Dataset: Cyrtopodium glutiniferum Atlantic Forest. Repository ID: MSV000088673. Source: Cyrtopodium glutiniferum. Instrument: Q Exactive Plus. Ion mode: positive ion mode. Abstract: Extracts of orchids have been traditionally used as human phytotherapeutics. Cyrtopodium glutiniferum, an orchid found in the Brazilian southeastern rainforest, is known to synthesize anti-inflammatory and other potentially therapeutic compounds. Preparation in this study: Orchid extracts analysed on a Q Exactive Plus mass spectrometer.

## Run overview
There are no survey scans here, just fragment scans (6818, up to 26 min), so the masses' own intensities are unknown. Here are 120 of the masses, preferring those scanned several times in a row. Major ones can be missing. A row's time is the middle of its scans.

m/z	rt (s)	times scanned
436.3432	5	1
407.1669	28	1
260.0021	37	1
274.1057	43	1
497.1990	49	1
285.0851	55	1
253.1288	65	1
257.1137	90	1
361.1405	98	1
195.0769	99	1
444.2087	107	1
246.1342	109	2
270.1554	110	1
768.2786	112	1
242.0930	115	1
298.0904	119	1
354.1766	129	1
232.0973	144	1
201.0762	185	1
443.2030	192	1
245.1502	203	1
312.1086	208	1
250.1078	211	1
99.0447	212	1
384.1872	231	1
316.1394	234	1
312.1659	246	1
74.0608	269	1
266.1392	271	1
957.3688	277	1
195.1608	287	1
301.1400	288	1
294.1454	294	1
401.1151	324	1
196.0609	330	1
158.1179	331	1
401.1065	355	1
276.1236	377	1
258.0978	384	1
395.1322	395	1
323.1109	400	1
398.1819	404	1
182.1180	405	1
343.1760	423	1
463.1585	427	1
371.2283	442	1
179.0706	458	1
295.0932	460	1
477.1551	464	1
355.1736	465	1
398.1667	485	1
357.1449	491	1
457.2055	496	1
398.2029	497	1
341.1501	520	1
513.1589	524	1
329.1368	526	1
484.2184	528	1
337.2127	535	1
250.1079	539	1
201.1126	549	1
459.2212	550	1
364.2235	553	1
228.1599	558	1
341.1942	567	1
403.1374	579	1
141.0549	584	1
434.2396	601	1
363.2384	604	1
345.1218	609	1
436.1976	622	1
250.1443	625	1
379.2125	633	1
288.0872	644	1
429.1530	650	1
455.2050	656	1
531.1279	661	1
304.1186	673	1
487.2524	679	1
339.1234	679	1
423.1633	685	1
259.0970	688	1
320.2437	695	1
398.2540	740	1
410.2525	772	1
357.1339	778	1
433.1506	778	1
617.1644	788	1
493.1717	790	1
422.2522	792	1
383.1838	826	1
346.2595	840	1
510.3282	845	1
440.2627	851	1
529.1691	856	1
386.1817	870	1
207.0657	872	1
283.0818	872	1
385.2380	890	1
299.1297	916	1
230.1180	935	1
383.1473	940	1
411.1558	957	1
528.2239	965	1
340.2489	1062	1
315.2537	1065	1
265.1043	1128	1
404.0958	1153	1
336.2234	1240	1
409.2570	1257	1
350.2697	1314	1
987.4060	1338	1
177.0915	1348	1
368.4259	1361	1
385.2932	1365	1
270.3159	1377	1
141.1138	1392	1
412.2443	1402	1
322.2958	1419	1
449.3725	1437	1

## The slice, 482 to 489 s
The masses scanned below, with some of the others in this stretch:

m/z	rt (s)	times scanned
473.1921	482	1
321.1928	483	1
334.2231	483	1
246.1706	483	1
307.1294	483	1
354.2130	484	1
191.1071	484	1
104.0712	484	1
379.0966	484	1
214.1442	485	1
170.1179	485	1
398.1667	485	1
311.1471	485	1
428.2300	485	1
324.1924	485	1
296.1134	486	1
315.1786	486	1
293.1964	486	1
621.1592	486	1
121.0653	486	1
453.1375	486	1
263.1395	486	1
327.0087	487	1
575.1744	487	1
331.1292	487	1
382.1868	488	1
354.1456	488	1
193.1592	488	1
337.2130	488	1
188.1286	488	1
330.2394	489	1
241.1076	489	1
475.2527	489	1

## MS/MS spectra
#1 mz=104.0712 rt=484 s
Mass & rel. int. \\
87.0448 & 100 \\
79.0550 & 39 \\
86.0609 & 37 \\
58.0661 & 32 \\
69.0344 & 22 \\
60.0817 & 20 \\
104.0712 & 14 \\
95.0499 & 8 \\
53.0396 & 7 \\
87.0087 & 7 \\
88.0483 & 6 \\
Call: Likely formula C4H9NO2 ([M+H]+, ion C4H10NO2+). Estimated probability 0.99.
Peak formulas, by exact mass:
m/z 58.0661 C3H8N+
m/z 60.0817 C3H10N+
m/z 69.0344 C4H5O+
m/z 86.0609 C4H8NO+
m/z 87.0448 C4H7O2+
m/z 104.0712 C4H10NO2+ precursor
Structure candidates for C4H9NO2 [M+H]+, most likely first:
gamma-Aminobutyric acid, NCCCC(=O)O, p=13%
none of these, p=87%

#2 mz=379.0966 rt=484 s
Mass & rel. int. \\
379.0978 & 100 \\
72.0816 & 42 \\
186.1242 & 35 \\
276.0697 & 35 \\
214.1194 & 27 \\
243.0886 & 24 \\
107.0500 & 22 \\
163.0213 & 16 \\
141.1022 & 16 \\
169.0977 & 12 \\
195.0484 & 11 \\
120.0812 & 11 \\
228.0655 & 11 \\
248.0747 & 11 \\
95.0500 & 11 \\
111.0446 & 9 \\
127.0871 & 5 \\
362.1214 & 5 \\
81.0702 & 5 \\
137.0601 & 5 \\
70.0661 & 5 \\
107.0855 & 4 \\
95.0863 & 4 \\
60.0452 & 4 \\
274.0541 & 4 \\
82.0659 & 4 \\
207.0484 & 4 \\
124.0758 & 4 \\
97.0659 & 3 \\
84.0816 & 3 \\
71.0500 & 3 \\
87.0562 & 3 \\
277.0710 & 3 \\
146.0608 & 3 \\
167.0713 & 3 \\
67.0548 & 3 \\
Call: By mass alone: 169.0977 C8H13N2O2+, 167.0713 C9H11O3+, 127.0871 C6H11N2O+, 120.0812 C8H10N+, 111.0446 C6H7O2+, 107.0500 C7H7O+, 95.0863 C7H11+, 95.0500 C6H7O+, 87.0562 C3H7N2O+, 84.0816 C5H10N+, 82.0659 C5H8N+, 81.0702 C6H9+, 72.0816 C4H10N+, 71.0500 C4H7O+, 67.0548 C5H7+, 60.0452 C2H6NO+. Possible markers: 120.0812 (phenylalanine immonium). Formula: undetermined. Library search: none.

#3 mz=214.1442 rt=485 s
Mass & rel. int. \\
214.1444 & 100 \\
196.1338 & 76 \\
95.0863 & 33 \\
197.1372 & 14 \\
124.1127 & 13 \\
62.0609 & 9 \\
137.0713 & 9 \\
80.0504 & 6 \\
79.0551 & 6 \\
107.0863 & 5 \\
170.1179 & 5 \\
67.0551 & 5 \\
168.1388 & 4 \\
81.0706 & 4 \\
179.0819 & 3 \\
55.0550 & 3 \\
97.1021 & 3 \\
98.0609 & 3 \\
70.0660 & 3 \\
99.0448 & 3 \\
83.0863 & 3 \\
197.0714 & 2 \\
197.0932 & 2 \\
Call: Composition C11H20NO3+; not identified further. Estimated probability 0.97.
Peak formulas, by exact mass:
m/z 62.0609 C2H8NO+
m/z 67.0551 C5H7+
m/z 79.0551 C6H7+
m/z 80.0504 C5H6N+
m/z 81.0706 C6H9+
m/z 95.0863 C7H11+
m/z 107.0863 C8H11+
m/z 124.1127 C8H14N+
m/z 168.1388 C10H18NO+
m/z 170.1179 C9H16NO2+
m/z 196.1338 C11H18NO2+
m/z 214.1444 C11H20NO3+ precursor

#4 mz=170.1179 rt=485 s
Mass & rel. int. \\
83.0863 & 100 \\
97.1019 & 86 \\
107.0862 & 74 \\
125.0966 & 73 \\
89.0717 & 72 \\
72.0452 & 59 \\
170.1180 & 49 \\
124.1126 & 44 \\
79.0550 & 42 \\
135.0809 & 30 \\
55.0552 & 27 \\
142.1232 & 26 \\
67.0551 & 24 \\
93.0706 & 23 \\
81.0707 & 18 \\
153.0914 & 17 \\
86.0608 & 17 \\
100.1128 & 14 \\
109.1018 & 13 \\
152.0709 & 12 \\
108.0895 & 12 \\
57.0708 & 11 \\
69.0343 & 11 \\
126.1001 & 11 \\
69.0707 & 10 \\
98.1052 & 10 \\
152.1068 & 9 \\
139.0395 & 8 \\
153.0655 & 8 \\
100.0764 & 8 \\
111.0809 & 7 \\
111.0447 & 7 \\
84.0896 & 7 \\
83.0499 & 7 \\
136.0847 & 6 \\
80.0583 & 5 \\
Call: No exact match. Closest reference: Azelaic acid, O=C(O)CCCCCCCC(=O)O ([M+H-H2O]+ 171.1016), shifted by -0.9840 (+HN -O). Ion formula C9H16NO2+. The link is tentative.
Peak formulas, by exact mass:
m/z 55.0552 C4H7+
m/z 67.0551 C5H7+
m/z 69.0343 C4H5O+
m/z 69.0707 C5H9+
m/z 72.0452 C3H6NO+
m/z 79.0550 C6H7+
m/z 81.0707 C6H9+
m/z 83.0499 C5H7O+
m/z 83.0863 C6H11+
m/z 93.0706 C7H9+
m/z 97.1019 C7H13+
m/z 100.1128 C6H14N+
m/z 107.0862 C8H11+
m/z 111.0809 C7H11O+
m/z 124.1126 C8H14N+
m/z 125.0966 C8H13O+
m/z 135.0809 C9H11O+
m/z 152.1068 C9H14NO+
m/z 153.0914 C9H13O2+
m/z 170.1180 C9H16NO2+ precursor

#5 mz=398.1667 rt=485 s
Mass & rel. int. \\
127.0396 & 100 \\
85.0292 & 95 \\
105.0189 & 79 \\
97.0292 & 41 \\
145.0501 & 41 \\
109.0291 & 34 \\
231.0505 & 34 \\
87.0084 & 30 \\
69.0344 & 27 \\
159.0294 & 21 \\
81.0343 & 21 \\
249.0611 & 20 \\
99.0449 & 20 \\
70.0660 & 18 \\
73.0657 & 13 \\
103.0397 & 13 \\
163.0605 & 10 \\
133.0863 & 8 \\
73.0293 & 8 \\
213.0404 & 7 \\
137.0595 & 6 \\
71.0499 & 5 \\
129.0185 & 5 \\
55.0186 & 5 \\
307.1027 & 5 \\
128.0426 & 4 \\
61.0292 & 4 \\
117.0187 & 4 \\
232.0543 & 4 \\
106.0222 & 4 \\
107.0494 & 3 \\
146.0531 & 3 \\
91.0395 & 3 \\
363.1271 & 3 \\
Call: Likely formula C15H24O11 ([M+NH4]+, ion C15H28NO11+). Estimated probability 0.97.
Peak formulas, by exact mass:
m/z 55.0186 C3H3O+
m/z 61.0292 C2H5O2+
m/z 69.0344 C4H5O+
m/z 71.0499 C4H7O+
m/z 73.0293 C3H5O2+
m/z 73.0657 C4H9O+
m/z 81.0343 C5H5O+
m/z 85.0292 C4H5O2+
m/z 87.0084 C3H3O3+
m/z 97.0292 C5H5O2+
m/z 99.0449 C5H7O2+
m/z 103.0397 C4H7O3+
m/z 105.0189 C3H5O4+
m/z 109.0291 C6H5O2+
m/z 127.0396 C6H7O3+
m/z 129.0185 C5H5O4+
m/z 133.0863 C6H13O3+
m/z 137.0595 C8H9O2+
m/z 145.0501 C6H9O4+
m/z 159.0294 C6H7O5+
m/z 163.0605 C6H11O5+
m/z 213.0404 C9H9O6+
m/z 249.0611 C9H13O8+

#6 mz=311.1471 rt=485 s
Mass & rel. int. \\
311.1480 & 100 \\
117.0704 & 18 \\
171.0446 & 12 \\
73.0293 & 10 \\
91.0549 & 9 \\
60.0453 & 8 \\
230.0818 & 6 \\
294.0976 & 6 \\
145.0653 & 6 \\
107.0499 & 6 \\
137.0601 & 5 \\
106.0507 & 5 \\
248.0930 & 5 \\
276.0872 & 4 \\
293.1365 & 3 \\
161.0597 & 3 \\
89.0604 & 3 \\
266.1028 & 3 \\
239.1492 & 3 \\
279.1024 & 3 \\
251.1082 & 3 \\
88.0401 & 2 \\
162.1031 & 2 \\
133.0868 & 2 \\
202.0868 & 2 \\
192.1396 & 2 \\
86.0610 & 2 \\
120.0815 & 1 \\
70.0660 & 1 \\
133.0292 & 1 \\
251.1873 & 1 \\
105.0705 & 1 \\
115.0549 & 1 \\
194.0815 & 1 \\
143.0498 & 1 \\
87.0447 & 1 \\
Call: Tentative composition C14H24NaO6+. Another ion of the same compound would help confirm this.

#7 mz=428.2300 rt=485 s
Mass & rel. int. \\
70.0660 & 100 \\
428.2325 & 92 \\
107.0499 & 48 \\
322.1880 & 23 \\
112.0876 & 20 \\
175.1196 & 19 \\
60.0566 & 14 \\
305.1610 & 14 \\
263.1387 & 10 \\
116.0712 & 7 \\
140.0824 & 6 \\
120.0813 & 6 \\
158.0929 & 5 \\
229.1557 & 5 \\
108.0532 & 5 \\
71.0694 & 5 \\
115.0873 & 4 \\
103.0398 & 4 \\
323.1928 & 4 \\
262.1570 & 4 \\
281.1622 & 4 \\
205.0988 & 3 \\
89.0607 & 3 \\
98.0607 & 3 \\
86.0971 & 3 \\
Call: Likely formula C22H29N5O4 ([M+H]+, ion C22H30N5O4+). Estimated probability 0.95. Class: Carboxylic acids and derivatives.
Peak formulas, by exact mass:
m/z 70.0660 C4H8N+
m/z 103.0398 C4H7O3+
m/z 107.0499 C7H7O+
m/z 112.0876 C5H10N3+
m/z 115.0873 C5H11N2O+
m/z 116.0712 C5H10NO2+
m/z 120.0813 C8H10N+
m/z 140.0824 C6H10N3O+
m/z 158.0929 C6H12N3O2+
m/z 175.1196 C6H15N4O2+
m/z 229.1557 C11H21N2O3+
m/z 428.2325 C22H30N5O4+ precursor

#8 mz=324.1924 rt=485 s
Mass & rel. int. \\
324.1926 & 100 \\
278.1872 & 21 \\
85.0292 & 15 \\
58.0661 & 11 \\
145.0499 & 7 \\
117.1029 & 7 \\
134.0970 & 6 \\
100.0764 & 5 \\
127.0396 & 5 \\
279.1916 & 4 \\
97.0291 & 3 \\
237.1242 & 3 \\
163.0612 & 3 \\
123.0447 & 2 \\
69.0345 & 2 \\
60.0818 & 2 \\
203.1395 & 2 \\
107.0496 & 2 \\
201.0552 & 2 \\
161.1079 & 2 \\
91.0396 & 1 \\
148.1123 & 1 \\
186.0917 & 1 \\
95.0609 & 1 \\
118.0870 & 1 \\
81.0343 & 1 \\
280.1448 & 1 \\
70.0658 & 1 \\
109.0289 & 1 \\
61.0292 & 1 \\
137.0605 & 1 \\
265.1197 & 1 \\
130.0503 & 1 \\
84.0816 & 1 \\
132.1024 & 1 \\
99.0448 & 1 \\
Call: Neutral losses: CH2O2 to 278.1872. By mass alone: 161.1079 C10H13N2+, 137.0605 C8H9O2+, 134.0970 C9H12N+, 130.0503 C5H8NO3+, 127.0396 C6H7O3+, 123.0447 C7H7O2+, 118.0870 C5H12NO2+, 117.1029 C5H13N2O+, 109.0289 C6H5O2+, 107.0496 C7H7O+, 100.0764 C5H10NO+, 97.0291 C5H5O2+, 95.0609 C5H7N2+, 91.0396 C3H7O3+, 85.0292 C4H5O2+, 81.0343 C5H5O+, 70.0658 C4H8N+, 61.0292 C2H5O2+. Possible markers: 85.0292 (the acylcarnitine marker). Formula: undetermined. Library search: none.

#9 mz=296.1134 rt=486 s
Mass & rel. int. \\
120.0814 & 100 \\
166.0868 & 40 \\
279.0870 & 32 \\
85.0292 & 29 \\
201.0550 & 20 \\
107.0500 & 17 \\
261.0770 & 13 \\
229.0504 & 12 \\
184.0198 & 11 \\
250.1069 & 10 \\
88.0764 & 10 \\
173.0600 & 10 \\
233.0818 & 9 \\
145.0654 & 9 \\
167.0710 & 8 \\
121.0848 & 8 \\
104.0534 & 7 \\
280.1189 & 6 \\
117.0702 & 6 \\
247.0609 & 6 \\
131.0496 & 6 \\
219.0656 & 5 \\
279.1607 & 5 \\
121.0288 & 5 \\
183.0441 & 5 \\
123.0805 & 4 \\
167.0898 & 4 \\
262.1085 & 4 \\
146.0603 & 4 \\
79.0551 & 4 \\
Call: Likely formula C14H17NO6 ([M+H]+, ion C14H18NO6+). Estimated probability 0.98. Class: Carboxylic acids and derivatives.
Peak formulas, by exact mass:
m/z 79.0551 C6H7+
m/z 85.0292 C4H5O2+
m/z 88.0764 C4H10NO+
m/z 107.0500 C7H7O+
m/z 117.0702 C9H9+
m/z 120.0814 C8H10N+
m/z 121.0288 C7H5O2+
m/z 123.0805 C8H11O+
m/z 131.0496 C9H7O+
m/z 145.0654 C10H9O+
m/z 146.0603 C9H8NO+
m/z 166.0868 C9H12NO2+
m/z 167.0710 C9H11O3+
m/z 173.0600 C11H9O2+
m/z 183.0441 C12H7O2+
m/z 201.0550 C12H9O3+
m/z 219.0656 C12H11O4+
m/z 229.0504 C13H9O4+
m/z 233.0818 C13H13O4+
m/z 247.0609 C13H11O5+
m/z 261.0770 C14H13O5+
m/z 279.0870 C14H15O6+

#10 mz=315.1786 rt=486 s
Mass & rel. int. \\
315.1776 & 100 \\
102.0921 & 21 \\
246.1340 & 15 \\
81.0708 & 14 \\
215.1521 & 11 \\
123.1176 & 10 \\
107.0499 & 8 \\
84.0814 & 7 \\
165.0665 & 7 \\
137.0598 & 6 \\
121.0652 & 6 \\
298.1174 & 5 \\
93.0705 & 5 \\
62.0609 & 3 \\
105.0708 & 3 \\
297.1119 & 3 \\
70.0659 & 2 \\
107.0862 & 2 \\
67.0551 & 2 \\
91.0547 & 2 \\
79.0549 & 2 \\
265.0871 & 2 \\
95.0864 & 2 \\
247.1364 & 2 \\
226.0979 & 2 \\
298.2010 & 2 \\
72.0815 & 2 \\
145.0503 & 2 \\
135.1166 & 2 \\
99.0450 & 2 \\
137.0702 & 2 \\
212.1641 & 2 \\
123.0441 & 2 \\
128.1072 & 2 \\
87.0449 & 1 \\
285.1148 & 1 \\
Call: By mass alone: 128.1072 C7H14NO+, 123.1176 C9H15+, 121.0652 C8H9O+, 107.0862 C8H11+, 107.0499 C7H7O+, 105.0708 C8H9+, 102.0921 C5H12NO+, 99.0450 C5H7O2+, 95.0864 C7H11+, 93.0705 C7H9+, 91.0547 C7H7+, 87.0449 C4H7O2+, 84.0814 C5H10N+, 79.0549 C6H7+, 72.0815 C4H10N+, 70.0659 C4H8N+, 67.0551 C5H7+. Possible markers: 84.0814 (lysine or pipecolate immonium). Formula: undetermined. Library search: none.

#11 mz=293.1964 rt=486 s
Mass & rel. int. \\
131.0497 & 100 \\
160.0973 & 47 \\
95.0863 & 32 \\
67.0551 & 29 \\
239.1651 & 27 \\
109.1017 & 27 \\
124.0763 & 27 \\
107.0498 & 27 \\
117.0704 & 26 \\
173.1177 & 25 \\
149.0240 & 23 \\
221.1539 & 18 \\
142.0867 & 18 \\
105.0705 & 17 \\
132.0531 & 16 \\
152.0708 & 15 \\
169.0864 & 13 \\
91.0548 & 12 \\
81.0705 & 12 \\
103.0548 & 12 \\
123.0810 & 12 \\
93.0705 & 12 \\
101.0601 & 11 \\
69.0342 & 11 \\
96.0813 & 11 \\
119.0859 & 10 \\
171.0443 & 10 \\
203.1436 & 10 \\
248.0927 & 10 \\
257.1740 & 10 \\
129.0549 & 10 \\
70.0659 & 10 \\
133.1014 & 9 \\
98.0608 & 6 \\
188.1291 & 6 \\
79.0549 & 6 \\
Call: Likely formula C14H28O6 ([M+H]+, ion C14H29O6+). Estimated probability 0.76.
Peak formulas, by exact mass:
m/z 67.0551 C5H7+
m/z 69.0342 C4H5O+
m/z 79.0549 C6H7+
m/z 81.0705 C6H9+
m/z 91.0548 C7H7+
m/z 93.0705 C7H9+
m/z 95.0863 C7H11+
m/z 101.0601 C5H9O2+
m/z 103.0548 C8H7+
m/z 105.0705 C8H9+
m/z 107.0498 C7H7O+
m/z 109.1017 C8H13+
m/z 117.0704 C9H9+
m/z 119.0859 C9H11+
m/z 123.0810 C8H11O+
m/z 129.0549 C6H9O3+
m/z 131.0497 C9H7O+
m/z 133.1014 C10H13+
m/z 173.1177 C9H17O3+
m/z 203.1436 C14H19O+
m/z 221.1539 C14H21O2+
m/z 239.1651 C14H23O3+

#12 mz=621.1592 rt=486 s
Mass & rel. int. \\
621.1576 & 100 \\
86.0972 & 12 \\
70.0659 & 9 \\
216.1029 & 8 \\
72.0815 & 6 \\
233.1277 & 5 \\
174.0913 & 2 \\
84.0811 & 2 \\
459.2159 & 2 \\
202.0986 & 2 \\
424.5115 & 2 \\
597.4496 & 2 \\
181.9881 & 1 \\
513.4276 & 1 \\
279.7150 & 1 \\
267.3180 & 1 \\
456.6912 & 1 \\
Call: By mass alone: 86.0972 C5H12N+, 84.0811 C5H10N+, 72.0815 C4H10N+, 70.0659 C4H8N+. Possible markers: 86.0972 (leucine or isoleucine immonium), 70.0659 (proline immonium). Formula: undetermined. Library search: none.

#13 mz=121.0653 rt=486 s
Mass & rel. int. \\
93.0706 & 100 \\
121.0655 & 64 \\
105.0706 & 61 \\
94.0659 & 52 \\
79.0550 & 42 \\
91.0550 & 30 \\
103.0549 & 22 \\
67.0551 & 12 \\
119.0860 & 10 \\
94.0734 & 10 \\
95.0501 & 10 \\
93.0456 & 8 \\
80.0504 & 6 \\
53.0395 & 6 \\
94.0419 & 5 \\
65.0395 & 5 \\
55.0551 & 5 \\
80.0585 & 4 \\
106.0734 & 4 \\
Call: Composition C8H9O+; not identified further. Estimated probability 1.00.
Peak formulas, by exact mass:
m/z 53.0395 C4H5+
m/z 55.0551 C4H7+
m/z 65.0395 C5H5+
m/z 67.0551 C5H7+
m/z 79.0550 C6H7+
m/z 91.0550 C7H7+
m/z 93.0706 C7H9+
m/z 95.0501 C6H7O+
m/z 103.0549 C8H7+
m/z 121.0655 C8H9O+ precursor

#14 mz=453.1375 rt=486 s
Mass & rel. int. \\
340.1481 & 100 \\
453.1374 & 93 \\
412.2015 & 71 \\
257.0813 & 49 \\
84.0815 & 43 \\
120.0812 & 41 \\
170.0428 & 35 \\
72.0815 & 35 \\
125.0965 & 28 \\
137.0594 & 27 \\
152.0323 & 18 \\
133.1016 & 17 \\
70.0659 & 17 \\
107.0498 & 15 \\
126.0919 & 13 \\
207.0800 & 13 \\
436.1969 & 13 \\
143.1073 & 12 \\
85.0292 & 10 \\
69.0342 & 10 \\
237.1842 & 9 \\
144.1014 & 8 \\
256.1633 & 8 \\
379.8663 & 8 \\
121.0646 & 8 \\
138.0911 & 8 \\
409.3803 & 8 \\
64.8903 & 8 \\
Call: By mass alone: 143.1073 C8H15O2+, 133.1016 C10H13+, 126.0919 C7H12NO+, 125.0965 C8H13O+, 120.0812 C8H10N+, 107.0498 C7H7O+, 85.0292 C4H5O2+, 84.0815 C5H10N+, 72.0815 C4H10N+, 70.0659 C4H8N+, 69.0342 C4H5O+. Possible markers: 120.0812 (phenylalanine immonium), 84.0815 (lysine or pipecolate immonium), 70.0659 (proline immonium). Formula: undetermined. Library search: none.

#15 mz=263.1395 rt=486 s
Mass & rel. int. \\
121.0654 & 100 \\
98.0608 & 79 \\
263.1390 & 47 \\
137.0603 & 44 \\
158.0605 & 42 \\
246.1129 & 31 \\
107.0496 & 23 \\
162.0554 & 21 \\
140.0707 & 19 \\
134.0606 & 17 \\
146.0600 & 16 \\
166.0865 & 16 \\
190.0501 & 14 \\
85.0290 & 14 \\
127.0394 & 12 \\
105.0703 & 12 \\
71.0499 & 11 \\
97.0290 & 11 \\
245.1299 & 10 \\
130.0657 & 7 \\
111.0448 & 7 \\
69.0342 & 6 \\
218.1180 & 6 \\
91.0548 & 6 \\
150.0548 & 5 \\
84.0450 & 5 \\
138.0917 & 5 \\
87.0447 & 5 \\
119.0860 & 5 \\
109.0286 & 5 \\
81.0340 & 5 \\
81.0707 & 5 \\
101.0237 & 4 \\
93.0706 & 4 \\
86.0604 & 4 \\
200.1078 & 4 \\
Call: Composition C14H19N2O3+; not identified further. Estimated probability 0.98.
Peak formulas, by exact mass:
m/z 69.0342 C4H5O+
m/z 71.0499 C4H7O+
m/z 81.0340 C5H5O+
m/z 81.0707 C6H9+
m/z 84.0450 C4H6NO+
m/z 85.0290 C4H5O2+
m/z 86.0604 C4H8NO+
m/z 87.0447 C4H7O2+
m/z 91.0548 C7H7+
m/z 93.0706 C7H9+
m/z 97.0290 C5H5O2+
m/z 98.0608 C5H8NO+
m/z 101.0237 C4H5O3+
m/z 105.0703 C8H9+
m/z 107.0496 C7H7O+
m/z 109.0286 C6H5O2+
m/z 111.0448 C6H7O2+
m/z 119.0860 C9H11+
m/z 121.0654 C8H9O+
m/z 127.0394 C6H7O3+
m/z 130.0657 C9H8N+
m/z 134.0606 C8H8NO+
m/z 137.0603 C8H9O2+
m/z 138.0917 C8H12NO+
m/z 140.0707 C7H10NO2+
m/z 146.0600 C9H8NO+
m/z 150.0548 C8H8NO2+
m/z 158.0605 C10H8NO+
m/z 162.0554 C9H8NO2+
m/z 166.0865 C9H12NO2+
m/z 190.0501 C10H8NO3+
m/z 200.1078 C13H14NO+
m/z 218.1180 C13H16NO2+
m/z 245.1299 C14H17N2O2+
m/z 246.1129 C14H16NO3+
m/z 263.1390 C14H19N2O3+ precursor

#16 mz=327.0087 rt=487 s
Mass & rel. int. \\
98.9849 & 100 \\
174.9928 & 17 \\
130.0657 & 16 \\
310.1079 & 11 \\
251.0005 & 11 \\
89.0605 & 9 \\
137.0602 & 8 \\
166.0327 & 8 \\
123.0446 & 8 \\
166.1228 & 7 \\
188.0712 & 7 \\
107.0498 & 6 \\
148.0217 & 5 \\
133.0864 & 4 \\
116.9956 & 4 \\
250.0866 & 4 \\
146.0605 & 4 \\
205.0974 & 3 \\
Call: Tentative composition C9H19Cl3O4P+.

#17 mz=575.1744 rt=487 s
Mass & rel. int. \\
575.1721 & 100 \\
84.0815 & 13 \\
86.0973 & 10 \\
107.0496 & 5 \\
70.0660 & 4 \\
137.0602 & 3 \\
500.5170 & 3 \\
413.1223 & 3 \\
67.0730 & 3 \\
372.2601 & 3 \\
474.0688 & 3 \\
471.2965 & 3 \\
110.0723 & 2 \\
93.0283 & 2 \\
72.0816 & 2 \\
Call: Neutral losses: C6H10O5 to 413.1223. By mass alone: 110.0723 C5H8N3+, 107.0496 C7H7O+, 86.0973 C5H12N+, 84.0815 C5H10N+, 72.0816 C4H10N+. Possible markers: 110.0723 (histidine immonium), 86.0973 (leucine or isoleucine immonium), 84.0815 (lysine or pipecolate immonium). Formula: undetermined. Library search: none.

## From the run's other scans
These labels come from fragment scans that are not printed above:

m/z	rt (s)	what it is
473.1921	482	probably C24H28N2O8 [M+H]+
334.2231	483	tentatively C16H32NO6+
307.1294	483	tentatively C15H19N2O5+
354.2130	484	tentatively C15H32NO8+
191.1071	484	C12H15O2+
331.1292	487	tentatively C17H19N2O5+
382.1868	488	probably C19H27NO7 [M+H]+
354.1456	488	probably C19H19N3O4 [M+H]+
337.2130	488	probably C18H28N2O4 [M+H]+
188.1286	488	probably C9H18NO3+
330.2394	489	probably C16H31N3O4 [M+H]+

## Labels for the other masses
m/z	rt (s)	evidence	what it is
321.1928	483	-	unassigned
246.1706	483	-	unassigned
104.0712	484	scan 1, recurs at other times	probably C4H9NO2 [M+H]+ (perhaps background, or a peak's tail)
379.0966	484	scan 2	unassigned
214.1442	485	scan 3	C11H20NO3+
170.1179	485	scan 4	C9H16NO2+
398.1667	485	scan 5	probably C15H24O11 [M+NH4]+
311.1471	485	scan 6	tentatively C14H24NaO6+
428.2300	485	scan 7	probably C22H29N5O4 [M+H]+
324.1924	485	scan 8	unassigned
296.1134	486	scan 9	probably C14H17NO6 [M+H]+
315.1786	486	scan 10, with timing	probably [M+Na]+ of the molecule that gives 293.1964 (C14H28O6)
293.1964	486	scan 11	probably C14H28O6 [M+H]+
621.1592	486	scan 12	unassigned
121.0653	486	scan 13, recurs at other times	C8H9O+ (perhaps background, or a peak's tail)
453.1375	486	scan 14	unassigned
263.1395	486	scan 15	C14H19N2O3+
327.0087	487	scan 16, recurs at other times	tentatively C9H19Cl3O4P+ (perhaps background, or a peak's tail)
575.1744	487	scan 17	unassigned
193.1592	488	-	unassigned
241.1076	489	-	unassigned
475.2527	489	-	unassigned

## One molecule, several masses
- At 486 s, 2 masses probably come from one molecule, C14H28O6: 293.1964 [M+H]+ and 315.1786 [M+Na]+.